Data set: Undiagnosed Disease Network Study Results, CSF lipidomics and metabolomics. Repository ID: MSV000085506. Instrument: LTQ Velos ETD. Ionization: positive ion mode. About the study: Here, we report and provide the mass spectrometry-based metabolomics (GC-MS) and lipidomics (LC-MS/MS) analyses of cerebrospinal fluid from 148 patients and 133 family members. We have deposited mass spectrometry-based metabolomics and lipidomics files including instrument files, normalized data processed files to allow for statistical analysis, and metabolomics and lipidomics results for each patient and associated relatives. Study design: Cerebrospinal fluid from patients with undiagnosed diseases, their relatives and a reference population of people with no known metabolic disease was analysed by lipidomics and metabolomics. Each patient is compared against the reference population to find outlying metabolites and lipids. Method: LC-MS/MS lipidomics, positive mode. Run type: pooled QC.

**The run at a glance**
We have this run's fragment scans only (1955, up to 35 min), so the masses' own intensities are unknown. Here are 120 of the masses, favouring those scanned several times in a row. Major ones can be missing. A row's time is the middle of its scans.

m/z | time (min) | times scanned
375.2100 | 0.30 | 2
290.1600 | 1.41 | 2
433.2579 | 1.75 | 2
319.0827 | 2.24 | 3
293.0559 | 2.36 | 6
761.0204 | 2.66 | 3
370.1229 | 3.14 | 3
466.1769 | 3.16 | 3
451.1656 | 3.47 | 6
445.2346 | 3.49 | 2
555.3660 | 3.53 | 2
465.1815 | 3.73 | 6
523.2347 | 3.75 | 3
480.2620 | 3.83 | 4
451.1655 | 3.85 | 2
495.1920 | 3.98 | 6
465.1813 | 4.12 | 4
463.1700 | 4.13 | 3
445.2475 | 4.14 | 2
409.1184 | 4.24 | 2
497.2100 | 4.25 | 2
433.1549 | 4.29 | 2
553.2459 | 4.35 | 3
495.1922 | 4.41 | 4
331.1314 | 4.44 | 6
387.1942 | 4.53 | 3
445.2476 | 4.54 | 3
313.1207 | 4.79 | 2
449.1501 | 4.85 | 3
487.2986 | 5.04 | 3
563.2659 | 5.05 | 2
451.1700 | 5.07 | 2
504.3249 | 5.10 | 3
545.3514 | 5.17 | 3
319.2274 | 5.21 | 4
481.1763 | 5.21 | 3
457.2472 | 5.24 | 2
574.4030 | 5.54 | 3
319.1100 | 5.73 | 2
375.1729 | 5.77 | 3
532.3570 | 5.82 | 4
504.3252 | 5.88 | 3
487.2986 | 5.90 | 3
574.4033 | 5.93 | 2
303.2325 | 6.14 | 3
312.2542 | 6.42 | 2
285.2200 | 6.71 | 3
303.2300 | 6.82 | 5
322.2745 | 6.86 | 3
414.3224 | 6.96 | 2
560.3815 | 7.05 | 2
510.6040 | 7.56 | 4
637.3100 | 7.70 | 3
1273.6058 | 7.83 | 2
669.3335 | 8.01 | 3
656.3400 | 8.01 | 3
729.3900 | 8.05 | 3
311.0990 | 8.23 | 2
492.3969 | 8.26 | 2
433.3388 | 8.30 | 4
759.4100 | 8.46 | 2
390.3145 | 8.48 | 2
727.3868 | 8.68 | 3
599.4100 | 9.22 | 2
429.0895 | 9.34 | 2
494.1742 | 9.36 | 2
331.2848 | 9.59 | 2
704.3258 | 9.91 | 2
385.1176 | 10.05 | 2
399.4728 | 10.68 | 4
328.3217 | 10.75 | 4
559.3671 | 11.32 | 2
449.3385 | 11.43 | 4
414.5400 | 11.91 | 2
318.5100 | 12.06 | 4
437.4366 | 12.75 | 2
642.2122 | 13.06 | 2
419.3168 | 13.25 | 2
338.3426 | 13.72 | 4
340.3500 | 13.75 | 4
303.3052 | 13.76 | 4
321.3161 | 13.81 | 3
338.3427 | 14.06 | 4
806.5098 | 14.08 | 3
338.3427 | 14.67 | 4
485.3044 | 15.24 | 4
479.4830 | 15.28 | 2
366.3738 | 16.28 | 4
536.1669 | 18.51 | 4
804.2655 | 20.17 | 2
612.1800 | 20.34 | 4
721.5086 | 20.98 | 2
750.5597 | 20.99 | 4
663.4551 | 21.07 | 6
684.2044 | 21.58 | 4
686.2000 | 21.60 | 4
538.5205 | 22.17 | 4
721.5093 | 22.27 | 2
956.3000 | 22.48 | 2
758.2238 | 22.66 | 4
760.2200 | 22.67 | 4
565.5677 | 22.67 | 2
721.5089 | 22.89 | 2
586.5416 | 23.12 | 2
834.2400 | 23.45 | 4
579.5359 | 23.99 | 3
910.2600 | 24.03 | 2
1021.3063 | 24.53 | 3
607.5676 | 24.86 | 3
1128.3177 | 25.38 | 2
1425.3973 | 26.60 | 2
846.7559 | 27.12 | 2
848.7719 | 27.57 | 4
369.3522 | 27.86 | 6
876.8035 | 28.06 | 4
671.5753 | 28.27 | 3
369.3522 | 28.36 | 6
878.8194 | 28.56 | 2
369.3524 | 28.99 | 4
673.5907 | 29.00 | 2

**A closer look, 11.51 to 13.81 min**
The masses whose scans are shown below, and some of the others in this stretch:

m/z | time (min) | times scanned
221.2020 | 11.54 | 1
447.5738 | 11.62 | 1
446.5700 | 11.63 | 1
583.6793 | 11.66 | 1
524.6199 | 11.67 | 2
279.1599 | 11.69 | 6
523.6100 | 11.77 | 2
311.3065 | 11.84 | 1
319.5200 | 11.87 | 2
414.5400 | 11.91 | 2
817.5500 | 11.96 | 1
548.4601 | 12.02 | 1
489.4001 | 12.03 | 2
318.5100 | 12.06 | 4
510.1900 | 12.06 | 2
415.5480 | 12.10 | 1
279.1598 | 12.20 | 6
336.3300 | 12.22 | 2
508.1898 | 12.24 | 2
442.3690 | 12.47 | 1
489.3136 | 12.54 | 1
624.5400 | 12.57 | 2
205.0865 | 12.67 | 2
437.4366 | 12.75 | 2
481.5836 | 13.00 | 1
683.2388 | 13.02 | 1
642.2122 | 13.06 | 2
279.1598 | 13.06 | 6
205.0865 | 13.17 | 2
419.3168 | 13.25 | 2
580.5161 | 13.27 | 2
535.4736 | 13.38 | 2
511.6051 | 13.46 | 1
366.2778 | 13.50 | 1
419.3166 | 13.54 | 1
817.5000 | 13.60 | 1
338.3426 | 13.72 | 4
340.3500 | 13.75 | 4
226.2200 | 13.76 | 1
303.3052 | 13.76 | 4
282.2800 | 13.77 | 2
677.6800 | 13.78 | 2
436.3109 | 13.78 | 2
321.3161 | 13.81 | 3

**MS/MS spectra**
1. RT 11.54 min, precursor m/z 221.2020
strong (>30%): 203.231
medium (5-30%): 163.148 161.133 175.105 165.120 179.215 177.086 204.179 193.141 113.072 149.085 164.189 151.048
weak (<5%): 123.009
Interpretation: By mass alone: 163.148 C12H19+, 161.133 C12H17+. No confident formula. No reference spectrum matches.

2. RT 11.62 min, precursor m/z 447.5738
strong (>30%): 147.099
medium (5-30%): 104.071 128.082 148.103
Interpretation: By mass alone: 128.082 C5H10N3O+, 104.071 C4H10NO2+. No confident formula. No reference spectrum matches.

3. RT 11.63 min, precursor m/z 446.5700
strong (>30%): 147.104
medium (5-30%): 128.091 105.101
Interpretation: Reads as siloxane background ion. This scan alone may not settle the call.

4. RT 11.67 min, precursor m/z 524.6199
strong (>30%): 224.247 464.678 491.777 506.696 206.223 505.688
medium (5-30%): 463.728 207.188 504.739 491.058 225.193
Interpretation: Reads as inorganic or metal-containing ion. This scan alone may not settle the call.

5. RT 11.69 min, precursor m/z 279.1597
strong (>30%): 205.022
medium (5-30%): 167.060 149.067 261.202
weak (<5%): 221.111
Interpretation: Ion formula C16H23O4+; adduct and structure open. This scan alone may not settle the call. Much of the strong signal is not assigned to this ion.

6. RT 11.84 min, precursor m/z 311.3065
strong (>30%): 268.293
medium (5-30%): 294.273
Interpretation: Ion formula probably C19H39N2O+. Much of the strong signal is not assigned to this ion.

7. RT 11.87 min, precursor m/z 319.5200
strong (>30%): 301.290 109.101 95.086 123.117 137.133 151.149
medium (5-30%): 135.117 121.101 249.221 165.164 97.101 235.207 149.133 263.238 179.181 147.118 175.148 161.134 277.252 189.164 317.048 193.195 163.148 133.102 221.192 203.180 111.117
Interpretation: By mass alone: 111.117 C8H15+, 109.101 C8H13+, 97.101 C7H13+, 95.086 C7H11+. No confident formula. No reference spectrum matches.

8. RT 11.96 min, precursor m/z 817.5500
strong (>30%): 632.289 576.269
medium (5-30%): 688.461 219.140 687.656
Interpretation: Ion formula probably C48H73N4O7+. This scan alone may not settle the call. Much of the strong signal is not assigned to this ion.

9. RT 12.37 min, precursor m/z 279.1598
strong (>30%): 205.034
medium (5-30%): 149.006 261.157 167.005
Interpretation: Ion formula C16H23O4+; adduct and structure open. This scan alone may not settle the call. Much of the strong signal is not assigned to this ion.

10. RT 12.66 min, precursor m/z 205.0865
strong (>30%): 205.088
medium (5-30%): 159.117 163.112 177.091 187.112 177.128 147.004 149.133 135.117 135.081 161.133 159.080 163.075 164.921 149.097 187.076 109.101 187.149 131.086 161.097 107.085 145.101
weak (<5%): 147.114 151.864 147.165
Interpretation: Ion formula probably C12H13O3+. This scan alone may not settle the call.

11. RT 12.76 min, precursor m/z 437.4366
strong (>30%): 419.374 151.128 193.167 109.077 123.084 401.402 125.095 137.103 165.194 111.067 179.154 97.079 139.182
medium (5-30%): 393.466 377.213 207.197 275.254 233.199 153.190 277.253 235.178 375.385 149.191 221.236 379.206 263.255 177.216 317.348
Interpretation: Ion formula C29H57O2+; adduct and structure open. This scan alone may not settle the call. Much of the strong signal is not assigned to this ion.

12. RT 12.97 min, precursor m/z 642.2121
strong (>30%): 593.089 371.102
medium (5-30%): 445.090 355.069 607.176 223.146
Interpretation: Reads as siloxane background ion. This scan alone may not settle the call.

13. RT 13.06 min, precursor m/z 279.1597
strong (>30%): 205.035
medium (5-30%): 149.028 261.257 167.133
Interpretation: Ion formula C16H23O4+; adduct and structure open. This scan alone may not settle the call. Much of the strong signal is not assigned to this ion.

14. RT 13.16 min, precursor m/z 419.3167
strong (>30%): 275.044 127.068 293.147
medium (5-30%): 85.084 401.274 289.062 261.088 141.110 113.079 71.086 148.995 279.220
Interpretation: Ion formula C26H43O4+; adduct and structure open. This scan alone may not settle the call. Much of the strong signal is not assigned to this ion.

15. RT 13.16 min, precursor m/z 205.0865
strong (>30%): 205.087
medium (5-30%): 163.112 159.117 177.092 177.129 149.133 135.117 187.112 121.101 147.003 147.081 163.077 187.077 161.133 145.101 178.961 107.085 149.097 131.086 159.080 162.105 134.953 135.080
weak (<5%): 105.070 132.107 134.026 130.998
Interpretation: Ion formula probably C12H13O3+. This scan alone may not settle the call.

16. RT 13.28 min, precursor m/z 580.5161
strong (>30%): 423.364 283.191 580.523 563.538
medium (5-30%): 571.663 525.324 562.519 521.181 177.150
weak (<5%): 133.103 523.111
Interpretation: Ion formula probably C32H70NO7+. This scan alone may not settle the call.

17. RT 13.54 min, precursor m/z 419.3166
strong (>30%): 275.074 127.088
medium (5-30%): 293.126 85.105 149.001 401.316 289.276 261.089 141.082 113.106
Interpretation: Ion formula C26H43O4+; adduct and structure open. This scan alone may not settle the call. Much of the strong signal is not assigned to this ion.

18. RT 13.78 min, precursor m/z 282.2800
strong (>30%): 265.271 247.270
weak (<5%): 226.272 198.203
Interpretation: Ion formula C18H36NO+; adduct and structure open. This scan alone may not settle the call. Much of the strong signal is not assigned to this ion.

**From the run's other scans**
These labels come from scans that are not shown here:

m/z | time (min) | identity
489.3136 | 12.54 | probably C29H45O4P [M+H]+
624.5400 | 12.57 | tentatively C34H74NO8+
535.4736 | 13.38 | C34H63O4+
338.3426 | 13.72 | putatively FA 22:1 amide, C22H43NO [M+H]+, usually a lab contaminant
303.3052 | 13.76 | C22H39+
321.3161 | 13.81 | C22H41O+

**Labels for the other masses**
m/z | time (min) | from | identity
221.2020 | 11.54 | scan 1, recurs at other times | unlabelled (perhaps background, or a peak's tail)
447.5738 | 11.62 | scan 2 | unlabelled
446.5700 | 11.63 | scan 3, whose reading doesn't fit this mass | unlabelled
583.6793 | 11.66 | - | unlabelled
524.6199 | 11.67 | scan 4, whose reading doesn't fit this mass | unlabelled
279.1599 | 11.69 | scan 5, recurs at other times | probably C16H23O4+ (the spectrum may be mixed) (perhaps background, or a peak's tail)
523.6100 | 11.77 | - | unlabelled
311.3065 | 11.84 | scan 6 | tentatively C19H39N2O+ (the spectrum may be mixed)
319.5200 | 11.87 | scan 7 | unlabelled
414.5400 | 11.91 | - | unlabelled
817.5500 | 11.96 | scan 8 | tentatively C48H73N4O7+ (the spectrum may be mixed)
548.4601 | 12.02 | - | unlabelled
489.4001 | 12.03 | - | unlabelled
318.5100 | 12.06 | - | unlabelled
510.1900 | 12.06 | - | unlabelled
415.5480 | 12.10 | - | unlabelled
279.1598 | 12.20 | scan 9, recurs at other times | probably C16H23O4+ (the spectrum may be mixed) (perhaps background, or a peak's tail)
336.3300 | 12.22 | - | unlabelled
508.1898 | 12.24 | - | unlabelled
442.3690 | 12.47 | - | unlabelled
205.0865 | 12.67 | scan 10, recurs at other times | tentatively C12H13O3+ (perhaps background, or a peak's tail)
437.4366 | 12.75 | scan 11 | probably C29H57O2+ (the spectrum may be mixed)
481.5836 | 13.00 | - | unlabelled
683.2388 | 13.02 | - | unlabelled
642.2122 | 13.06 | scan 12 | probably a siloxane background ion
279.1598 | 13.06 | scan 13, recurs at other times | probably C16H23O4+ (the spectrum may be mixed) (perhaps background, or a peak's tail)
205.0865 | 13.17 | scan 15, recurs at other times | tentatively C12H13O3+ (perhaps background, or a peak's tail)
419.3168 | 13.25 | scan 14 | probably C26H43O4+ (the spectrum may be mixed)
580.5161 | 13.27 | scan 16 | tentatively C32H70NO7+
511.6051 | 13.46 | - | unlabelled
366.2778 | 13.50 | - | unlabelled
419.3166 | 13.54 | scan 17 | probably C26H43O4+ (the spectrum may be mixed)
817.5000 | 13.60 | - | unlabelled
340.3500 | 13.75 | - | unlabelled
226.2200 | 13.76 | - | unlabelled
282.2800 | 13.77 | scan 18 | probably C18H36NO+ (the spectrum may be mixed)
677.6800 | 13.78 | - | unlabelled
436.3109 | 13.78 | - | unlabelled